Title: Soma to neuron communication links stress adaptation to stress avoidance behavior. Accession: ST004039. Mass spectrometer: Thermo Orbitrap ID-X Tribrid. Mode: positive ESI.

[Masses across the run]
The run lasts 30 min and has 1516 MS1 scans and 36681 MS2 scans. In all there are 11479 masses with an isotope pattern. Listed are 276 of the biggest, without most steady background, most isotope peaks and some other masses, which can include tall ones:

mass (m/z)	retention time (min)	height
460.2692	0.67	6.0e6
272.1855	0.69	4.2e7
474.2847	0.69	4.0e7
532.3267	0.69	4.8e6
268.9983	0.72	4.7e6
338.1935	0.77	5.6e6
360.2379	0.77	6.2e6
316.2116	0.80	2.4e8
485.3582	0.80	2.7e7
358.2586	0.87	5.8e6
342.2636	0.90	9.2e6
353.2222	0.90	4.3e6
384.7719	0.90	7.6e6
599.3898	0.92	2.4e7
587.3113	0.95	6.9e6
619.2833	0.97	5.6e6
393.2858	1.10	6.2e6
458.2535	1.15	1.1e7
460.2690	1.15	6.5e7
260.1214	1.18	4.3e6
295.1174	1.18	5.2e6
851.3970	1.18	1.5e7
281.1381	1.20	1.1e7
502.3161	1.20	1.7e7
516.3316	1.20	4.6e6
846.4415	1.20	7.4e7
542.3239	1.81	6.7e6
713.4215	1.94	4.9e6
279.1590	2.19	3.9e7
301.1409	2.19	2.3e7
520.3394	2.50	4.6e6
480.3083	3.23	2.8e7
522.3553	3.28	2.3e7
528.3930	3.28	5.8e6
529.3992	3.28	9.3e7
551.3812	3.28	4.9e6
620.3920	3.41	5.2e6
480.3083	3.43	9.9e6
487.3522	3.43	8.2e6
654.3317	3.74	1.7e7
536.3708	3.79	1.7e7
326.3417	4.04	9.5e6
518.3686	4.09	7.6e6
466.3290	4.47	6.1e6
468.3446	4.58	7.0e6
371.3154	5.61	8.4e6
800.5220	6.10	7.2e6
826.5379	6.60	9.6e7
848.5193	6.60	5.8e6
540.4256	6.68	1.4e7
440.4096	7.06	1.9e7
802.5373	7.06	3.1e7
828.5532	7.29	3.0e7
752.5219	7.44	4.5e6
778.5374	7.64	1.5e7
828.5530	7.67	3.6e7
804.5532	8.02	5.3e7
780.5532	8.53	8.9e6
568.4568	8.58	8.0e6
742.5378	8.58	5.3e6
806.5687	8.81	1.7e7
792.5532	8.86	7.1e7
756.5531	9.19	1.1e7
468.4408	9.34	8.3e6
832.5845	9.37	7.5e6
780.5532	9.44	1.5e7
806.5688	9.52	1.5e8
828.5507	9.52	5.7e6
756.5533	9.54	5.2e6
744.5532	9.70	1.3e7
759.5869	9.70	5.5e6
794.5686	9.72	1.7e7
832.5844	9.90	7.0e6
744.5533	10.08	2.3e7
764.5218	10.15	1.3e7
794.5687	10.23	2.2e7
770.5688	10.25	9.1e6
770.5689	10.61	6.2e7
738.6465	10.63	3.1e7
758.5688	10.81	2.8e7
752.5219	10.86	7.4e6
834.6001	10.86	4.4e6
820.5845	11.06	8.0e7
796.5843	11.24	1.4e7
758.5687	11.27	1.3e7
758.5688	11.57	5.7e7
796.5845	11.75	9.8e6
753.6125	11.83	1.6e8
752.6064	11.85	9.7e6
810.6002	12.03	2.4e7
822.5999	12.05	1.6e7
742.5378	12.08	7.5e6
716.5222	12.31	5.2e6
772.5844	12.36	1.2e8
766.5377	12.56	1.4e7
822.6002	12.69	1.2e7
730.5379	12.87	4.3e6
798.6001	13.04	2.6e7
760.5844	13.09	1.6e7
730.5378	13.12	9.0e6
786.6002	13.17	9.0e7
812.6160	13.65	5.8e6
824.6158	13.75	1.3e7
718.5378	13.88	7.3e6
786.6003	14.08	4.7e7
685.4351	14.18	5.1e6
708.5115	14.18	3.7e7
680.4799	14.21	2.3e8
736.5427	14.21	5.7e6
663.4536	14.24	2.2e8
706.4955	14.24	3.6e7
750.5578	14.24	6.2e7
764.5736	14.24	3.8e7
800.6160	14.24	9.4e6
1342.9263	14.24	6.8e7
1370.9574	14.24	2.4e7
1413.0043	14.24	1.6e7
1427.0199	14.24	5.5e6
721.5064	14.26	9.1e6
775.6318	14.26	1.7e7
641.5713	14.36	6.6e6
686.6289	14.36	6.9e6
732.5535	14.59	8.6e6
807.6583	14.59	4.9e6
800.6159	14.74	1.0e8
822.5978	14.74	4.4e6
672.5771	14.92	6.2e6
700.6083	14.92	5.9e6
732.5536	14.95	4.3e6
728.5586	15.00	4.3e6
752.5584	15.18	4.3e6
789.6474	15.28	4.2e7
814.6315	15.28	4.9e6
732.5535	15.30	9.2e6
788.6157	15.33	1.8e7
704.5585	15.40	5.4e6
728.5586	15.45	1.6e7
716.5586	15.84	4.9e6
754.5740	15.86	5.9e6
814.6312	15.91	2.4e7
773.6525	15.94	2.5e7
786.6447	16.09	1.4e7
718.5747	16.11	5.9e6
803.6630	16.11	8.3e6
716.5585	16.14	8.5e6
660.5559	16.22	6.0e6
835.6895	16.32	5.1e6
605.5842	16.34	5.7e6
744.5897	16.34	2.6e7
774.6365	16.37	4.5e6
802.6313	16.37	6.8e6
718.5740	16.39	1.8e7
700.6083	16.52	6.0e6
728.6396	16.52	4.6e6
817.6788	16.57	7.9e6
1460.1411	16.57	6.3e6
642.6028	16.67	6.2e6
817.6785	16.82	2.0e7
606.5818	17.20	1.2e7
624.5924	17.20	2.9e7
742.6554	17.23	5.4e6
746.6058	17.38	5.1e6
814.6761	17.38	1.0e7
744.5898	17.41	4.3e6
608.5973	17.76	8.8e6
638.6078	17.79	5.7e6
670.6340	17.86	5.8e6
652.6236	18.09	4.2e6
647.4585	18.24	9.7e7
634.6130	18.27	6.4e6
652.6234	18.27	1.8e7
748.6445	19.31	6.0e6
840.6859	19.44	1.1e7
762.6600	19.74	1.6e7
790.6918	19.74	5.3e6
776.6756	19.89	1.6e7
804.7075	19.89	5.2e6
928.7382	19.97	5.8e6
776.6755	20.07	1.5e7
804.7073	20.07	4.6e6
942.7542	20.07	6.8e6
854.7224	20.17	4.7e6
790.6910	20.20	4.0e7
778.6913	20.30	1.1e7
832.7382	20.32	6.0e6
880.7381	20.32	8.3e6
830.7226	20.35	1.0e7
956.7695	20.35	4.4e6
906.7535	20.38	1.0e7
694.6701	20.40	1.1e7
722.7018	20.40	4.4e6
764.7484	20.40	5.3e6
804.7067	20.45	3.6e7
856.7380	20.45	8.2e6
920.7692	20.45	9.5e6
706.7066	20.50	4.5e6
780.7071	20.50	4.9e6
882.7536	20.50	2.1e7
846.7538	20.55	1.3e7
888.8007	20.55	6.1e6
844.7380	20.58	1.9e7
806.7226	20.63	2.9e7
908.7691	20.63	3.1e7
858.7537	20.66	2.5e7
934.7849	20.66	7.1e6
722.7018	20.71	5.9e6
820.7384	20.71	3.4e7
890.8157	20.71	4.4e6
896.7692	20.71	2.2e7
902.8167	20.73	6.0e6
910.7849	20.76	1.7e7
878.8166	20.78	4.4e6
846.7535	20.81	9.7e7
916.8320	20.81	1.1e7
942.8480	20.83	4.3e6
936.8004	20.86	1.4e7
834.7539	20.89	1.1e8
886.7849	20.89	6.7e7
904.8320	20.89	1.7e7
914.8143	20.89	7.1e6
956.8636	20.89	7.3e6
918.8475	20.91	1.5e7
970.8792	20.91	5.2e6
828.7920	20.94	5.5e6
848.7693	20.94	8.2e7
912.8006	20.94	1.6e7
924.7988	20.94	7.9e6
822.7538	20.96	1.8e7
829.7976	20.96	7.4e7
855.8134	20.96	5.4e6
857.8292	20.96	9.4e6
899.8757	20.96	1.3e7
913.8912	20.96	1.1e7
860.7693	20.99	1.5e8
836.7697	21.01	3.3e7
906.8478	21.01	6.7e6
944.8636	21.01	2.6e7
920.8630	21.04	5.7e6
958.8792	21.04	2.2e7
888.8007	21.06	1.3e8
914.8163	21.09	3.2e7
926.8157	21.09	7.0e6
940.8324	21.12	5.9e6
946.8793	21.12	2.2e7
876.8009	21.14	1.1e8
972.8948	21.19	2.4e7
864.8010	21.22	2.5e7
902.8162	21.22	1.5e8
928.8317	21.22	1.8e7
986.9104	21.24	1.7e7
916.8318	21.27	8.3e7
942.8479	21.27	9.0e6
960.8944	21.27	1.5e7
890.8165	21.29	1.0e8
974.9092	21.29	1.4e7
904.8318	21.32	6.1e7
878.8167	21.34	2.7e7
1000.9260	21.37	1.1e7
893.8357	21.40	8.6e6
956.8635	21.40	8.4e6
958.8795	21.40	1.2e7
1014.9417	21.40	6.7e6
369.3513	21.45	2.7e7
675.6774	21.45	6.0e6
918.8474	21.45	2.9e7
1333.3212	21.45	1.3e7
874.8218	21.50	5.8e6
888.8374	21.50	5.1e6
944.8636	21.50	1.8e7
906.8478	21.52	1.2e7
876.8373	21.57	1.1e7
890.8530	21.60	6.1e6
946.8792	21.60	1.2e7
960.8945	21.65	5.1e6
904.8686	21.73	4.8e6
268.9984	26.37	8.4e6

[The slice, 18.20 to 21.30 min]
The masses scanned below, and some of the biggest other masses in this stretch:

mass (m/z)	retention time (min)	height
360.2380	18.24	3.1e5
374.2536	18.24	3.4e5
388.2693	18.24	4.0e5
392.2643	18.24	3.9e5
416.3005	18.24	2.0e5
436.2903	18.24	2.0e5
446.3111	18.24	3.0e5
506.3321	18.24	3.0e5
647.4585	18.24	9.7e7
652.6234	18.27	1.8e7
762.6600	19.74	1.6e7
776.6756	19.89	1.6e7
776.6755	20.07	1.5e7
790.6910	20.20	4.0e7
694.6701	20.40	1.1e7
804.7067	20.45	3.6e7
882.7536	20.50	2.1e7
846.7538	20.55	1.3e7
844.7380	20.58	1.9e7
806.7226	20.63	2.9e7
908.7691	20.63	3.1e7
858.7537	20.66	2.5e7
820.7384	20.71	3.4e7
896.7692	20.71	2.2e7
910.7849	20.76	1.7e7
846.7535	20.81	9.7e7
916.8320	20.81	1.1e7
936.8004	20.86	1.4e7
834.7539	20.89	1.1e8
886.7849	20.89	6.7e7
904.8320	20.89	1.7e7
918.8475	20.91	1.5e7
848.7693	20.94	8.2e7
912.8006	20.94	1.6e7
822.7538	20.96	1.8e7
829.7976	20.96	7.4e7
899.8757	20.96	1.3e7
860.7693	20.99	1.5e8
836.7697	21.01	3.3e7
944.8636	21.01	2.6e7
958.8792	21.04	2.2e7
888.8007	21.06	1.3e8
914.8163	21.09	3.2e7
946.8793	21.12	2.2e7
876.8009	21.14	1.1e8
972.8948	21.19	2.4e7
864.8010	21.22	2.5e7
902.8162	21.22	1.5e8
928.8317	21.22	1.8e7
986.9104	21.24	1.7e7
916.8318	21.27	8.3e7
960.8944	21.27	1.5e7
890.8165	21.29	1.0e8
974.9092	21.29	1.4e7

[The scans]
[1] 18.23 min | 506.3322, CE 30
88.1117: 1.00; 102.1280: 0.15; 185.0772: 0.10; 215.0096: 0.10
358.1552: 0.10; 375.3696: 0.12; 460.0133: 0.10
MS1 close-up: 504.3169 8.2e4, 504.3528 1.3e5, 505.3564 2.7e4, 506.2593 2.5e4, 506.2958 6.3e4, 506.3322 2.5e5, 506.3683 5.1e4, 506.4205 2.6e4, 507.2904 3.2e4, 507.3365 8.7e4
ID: By mass alone: 102.1280 C6H16N+, 88.1117 C5H14N+.

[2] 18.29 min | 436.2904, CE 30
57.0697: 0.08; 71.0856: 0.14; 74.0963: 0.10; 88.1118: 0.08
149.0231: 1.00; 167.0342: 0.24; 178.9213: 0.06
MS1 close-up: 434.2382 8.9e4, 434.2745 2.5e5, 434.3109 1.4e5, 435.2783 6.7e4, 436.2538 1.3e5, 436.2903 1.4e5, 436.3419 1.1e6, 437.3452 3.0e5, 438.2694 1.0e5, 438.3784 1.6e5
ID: Ion formula probably C21H42NO8+. This ion alone may not settle the call. Estimated probability 0.77. The spectrum may be mixed.
Annotated peaks:
- 167.0342: C8H7O4+
- 149.0231: C8H5O3+
- 88.1118: C5H14N+
- 74.0963: C4H12N+
- 71.0856: C5H11+
- 57.0697: C4H9+

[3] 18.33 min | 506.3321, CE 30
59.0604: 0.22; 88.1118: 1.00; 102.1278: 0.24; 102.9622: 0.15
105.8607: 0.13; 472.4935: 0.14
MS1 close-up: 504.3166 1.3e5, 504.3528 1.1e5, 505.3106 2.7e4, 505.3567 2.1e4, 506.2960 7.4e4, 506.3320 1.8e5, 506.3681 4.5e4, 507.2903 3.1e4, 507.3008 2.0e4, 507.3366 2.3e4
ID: By mass alone: 102.1278 C6H16N+, 88.1118 C5H14N+, 59.0604 C2H7N2+.

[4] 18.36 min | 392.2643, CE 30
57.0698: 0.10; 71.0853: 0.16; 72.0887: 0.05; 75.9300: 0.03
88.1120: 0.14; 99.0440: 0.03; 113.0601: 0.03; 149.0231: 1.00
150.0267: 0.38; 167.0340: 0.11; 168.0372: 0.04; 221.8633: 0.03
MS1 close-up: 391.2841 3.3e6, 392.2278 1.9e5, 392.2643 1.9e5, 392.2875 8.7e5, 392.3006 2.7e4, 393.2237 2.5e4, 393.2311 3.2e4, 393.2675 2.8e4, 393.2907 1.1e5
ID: Ion formula probably C19H38NO7+. This ion alone may not settle the call. Estimated probability 0.76. The spectrum may be mixed.
Annotated peaks:
- 167.0340: C8H7O4+
- 149.0231: C8H5O3+
- 88.1120: C5H14N+
- 71.0853: C5H11+
- 57.0698: C4H9+

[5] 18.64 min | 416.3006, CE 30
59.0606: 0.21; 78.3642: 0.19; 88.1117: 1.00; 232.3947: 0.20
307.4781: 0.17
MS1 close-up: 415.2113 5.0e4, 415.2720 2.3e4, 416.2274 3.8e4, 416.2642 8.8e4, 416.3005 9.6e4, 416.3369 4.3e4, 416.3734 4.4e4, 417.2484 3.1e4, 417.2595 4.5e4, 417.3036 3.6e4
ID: Ion formula probably C22H42NO6+. This scan alone may not settle the call. Estimated probability 0.83. The spectrum may be mixed.
Annotated peaks:
- 88.1117: C5H14N+

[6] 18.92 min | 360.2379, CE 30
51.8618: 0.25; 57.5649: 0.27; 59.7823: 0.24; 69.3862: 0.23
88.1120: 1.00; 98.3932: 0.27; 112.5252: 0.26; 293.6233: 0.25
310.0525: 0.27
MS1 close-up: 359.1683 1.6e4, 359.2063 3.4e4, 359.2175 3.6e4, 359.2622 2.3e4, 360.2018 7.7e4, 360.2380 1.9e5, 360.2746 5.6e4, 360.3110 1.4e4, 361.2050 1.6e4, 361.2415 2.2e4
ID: Ion formula probably C18H34NO6+. This scan alone may not settle the call. Some main peaks are unassigned, so the spectrum may be mixed.

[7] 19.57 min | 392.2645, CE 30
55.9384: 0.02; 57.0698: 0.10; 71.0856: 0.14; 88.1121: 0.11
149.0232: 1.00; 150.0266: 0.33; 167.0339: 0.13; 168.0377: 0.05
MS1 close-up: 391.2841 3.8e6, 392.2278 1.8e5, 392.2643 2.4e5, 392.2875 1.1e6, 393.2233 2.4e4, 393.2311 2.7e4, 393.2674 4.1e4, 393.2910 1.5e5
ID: Ion formula probably C19H38NO7+. This ion alone may not settle the call. Estimated probability 0.73. The spectrum may be mixed.
Annotated peaks:
- 167.0339: C8H7O4+
- 149.0232: C8H5O3+
- 88.1121: C5H14N+
- 71.0856: C5H11+
- 57.0698: C4H9+

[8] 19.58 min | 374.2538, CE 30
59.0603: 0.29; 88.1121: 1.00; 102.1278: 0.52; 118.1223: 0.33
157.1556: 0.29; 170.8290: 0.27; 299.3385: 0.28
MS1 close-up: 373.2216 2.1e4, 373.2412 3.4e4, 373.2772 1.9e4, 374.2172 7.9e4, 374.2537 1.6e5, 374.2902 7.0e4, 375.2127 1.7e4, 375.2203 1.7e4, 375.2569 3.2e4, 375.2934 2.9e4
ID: Ion formula probably C19H36NO6+. This scan alone may not settle the call. Estimated probability 0.82. The spectrum may be mixed.
Annotated peaks:
- 118.1223: C6H16NO+
- 102.1278: C6H16N+
- 88.1121: C5H14N+

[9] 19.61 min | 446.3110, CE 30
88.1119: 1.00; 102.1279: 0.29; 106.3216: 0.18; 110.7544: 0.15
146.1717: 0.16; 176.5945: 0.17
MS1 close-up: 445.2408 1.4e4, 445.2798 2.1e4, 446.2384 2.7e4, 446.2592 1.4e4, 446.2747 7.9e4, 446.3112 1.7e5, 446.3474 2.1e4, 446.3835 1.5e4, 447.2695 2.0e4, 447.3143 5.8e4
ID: Ion formula probably C23H44NO7+. This scan alone may not settle the call. Estimated probability 0.72.
Annotated peaks:
- 102.1279: C6H16N+
- 88.1119: C5H14N+

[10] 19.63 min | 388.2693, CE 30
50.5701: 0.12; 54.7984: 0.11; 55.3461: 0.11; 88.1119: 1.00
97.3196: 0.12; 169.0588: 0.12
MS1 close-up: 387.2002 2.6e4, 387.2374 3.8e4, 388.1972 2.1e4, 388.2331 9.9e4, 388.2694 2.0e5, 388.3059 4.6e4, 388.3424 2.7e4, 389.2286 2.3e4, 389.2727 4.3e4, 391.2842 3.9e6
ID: Ion formula probably C20H38NO6+. This scan alone may not settle the call. Estimated probability 0.88. The spectrum may be mixed.
Annotated peaks:
- 88.1119: C5H14N+

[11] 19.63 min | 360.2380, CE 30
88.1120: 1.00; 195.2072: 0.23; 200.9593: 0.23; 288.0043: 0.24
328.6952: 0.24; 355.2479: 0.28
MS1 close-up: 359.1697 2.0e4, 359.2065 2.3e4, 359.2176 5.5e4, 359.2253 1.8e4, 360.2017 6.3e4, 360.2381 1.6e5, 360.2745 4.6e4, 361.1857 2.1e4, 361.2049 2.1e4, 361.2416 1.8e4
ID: Ion formula probably C18H34NO6+. This scan alone may not settle the call. Some main peaks are unassigned, so the spectrum may be mixed.

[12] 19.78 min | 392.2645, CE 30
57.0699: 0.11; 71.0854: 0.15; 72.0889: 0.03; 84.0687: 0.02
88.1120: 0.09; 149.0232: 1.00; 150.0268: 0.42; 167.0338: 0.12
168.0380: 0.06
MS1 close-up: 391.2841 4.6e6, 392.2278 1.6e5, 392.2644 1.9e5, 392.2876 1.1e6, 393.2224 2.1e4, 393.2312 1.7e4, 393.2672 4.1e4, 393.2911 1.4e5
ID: Ion formula probably C19H38NO7+. This ion alone may not settle the call. Estimated probability 0.62. The spectrum may be mixed.
Annotated peaks:
- 167.0338: C8H7O4+
- 149.0232: C8H5O3+
- 88.1120: C5H14N+
- 71.0854: C5H11+
- 57.0699: C4H9+

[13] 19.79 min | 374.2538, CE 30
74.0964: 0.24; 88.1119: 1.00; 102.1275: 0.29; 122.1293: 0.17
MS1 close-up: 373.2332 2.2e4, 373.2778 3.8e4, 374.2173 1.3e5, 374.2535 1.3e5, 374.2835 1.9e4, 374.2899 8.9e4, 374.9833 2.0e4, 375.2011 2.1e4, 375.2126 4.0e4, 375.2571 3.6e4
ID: Ion formula probably C19H36NO6+. Estimated probability 0.57. The spectrum may be mixed.
Annotated peaks:
- 102.1275: C6H16N+
- 88.1119: C5H14N+
- 74.0964: C4H12N+

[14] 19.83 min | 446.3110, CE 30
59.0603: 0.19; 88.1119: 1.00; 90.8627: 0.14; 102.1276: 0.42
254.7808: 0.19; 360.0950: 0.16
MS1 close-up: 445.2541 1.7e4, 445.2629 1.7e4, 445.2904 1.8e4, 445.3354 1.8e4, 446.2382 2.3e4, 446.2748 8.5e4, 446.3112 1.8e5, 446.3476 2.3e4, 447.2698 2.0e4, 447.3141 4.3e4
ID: By mass alone: 102.1276 C6H16N+, 88.1119 C5H14N+, 59.0603 C2H7N2+.

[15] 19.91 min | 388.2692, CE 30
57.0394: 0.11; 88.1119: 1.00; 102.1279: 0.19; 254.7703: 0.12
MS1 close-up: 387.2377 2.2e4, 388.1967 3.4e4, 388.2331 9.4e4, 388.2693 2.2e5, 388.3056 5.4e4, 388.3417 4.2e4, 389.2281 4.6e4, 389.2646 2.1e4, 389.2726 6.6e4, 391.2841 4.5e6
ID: Ion formula probably C20H38NO6+. This scan alone may not settle the call. Estimated probability 0.77. The spectrum may be mixed.
Annotated peaks:
- 102.1279: C6H16N+
- 88.1119: C5H14N+

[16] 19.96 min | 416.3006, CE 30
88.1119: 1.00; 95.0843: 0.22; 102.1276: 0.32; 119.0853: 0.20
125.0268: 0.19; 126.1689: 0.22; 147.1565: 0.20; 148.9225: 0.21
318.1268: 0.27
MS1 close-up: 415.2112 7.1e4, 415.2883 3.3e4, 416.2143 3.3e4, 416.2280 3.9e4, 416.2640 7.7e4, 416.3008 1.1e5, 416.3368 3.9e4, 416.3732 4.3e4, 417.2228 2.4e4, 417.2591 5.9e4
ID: Ion formula probably C22H42NO6+. This scan alone may not settle the call. Estimated probability 0.74. The spectrum may be mixed.
Annotated peaks:
- 119.0853: C9H11+
- 102.1276: C6H16N+
- 88.1119: C5H14N+

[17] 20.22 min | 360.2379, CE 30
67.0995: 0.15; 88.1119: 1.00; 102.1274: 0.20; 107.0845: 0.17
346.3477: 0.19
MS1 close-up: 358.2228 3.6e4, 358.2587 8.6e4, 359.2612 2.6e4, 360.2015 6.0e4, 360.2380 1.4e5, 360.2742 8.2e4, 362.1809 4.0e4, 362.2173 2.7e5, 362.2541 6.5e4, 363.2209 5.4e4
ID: Ion formula probably C18H34NO6+. Estimated probability 0.52. The spectrum may be mixed.
Annotated peaks:
- 107.0845: C8H11+
- 102.1274: C6H16N+
- 88.1119: C5H14N+

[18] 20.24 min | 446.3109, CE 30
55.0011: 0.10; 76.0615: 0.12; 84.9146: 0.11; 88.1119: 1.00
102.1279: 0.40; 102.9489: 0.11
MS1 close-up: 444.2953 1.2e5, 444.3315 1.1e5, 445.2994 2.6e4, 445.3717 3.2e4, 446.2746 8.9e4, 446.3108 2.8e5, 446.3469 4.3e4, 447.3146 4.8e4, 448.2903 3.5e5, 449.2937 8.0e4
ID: Formula candidates: C23H44NO7+ 0.53. Under C23H44NO7+: fragment formulas: 102.1279 C6H16N+, 88.1119 C5H14N+.

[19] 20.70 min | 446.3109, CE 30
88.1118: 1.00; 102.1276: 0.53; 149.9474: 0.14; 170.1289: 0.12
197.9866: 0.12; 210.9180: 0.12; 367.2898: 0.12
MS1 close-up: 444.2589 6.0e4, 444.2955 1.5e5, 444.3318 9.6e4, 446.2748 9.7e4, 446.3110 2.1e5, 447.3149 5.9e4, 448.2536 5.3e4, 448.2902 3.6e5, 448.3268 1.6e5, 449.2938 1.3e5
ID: By mass alone: 170.1289 C8H16N3O+, 102.1276 C6H16N+, 88.1118 C5H14N+.

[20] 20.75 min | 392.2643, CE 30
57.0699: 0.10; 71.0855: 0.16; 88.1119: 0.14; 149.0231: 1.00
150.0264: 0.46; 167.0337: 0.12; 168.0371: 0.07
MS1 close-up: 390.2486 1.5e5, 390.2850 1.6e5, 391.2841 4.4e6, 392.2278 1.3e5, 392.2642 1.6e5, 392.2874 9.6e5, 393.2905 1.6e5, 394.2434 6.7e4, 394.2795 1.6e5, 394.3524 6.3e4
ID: Ion formula probably C19H38NO7+. This ion alone may not settle the call. Estimated probability 0.69. The spectrum may be mixed.
Annotated peaks:
- 167.0337: C8H7O4+
- 149.0231: C8H5O3+
- 88.1119: C5H14N+
- 71.0855: C5H11+
- 57.0699: C4H9+

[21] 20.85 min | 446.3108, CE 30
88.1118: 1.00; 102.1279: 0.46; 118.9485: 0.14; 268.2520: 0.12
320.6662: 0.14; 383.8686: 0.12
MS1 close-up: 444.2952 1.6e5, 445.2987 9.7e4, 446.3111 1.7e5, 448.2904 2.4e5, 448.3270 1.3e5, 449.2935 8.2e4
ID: Formula candidates: C23H44NO7+ 0.40. By mass alone: 102.1279 C6H16N+, 88.1118 C5H14N+.

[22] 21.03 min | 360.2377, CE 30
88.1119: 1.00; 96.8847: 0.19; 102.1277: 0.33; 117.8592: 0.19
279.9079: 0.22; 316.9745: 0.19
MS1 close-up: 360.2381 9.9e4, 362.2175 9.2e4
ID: Ion formula probably C18H34NO6+. This scan alone may not settle the call. Estimated probability 0.71.
Annotated peaks:
- 102.1277: C6H16N+
- 88.1119: C5H14N+

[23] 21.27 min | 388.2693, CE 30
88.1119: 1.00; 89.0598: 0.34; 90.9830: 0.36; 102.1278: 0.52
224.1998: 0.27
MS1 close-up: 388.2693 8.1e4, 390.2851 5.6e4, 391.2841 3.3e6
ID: Ion formula probably C20H38NO6+. This scan alone may not settle the call. Estimated probability 0.77.
Annotated peaks:
- 224.1998: C14H26NO+
- 102.1278: C6H16N+
- 89.0598: C4H9O2+
- 88.1119: C5H14N+

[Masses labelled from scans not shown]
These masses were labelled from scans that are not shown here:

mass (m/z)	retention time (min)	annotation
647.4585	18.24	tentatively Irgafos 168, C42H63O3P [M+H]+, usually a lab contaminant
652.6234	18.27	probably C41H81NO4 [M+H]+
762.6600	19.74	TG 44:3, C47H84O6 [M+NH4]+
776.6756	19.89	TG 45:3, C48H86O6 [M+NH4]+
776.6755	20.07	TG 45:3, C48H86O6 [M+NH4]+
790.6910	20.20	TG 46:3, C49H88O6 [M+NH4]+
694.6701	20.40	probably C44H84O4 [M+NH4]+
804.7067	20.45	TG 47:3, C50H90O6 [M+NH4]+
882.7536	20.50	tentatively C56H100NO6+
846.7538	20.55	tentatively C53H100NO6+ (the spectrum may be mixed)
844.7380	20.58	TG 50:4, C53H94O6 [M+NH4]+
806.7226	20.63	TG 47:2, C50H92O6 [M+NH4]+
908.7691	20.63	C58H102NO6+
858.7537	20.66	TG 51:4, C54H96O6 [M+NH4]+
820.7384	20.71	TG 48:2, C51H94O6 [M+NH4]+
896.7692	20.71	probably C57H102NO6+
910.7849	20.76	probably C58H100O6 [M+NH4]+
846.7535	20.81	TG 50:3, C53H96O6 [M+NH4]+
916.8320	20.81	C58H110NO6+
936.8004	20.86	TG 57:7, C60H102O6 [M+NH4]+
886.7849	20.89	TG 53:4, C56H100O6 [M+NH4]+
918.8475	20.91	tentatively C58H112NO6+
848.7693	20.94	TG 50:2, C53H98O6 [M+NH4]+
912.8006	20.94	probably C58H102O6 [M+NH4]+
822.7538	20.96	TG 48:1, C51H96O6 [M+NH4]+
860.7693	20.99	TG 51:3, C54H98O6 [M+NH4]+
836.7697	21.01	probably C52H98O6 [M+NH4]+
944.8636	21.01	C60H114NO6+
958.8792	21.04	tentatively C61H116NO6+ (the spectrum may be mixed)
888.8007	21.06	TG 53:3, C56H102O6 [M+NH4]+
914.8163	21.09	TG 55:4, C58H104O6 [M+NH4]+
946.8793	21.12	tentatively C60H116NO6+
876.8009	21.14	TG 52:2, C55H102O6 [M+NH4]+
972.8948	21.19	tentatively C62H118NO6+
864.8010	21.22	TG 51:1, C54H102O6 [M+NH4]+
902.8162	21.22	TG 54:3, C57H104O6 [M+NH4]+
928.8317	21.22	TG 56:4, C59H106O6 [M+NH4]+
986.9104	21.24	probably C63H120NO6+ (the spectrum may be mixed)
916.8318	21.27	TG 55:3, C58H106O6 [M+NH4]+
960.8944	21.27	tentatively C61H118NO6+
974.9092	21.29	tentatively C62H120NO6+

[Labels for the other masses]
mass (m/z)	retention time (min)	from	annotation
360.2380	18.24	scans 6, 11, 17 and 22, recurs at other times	tentatively C18H34NO6+ (the spectrum may be mixed) (perhaps background, or a peak's tail)
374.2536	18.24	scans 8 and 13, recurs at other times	tentatively C19H36NO6+ (the spectrum may be mixed) (perhaps background, or a peak's tail)
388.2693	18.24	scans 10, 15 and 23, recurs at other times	tentatively C20H38NO6+ (the spectrum may be mixed) (perhaps background, or a peak's tail)
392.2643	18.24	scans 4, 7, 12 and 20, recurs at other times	tentatively C19H38NO7+ (the spectrum may be mixed) (perhaps background, or a peak's tail)
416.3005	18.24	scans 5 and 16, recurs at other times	tentatively C22H42NO6+ (the spectrum may be mixed) (perhaps background, or a peak's tail)
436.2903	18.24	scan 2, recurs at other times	tentatively C21H42NO8+ (the spectrum may be mixed) (perhaps background, or a peak's tail)
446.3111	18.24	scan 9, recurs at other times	tentatively C23H44NO7+ (perhaps background, or a peak's tail)
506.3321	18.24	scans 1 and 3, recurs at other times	no label (perhaps background, or a peak's tail)
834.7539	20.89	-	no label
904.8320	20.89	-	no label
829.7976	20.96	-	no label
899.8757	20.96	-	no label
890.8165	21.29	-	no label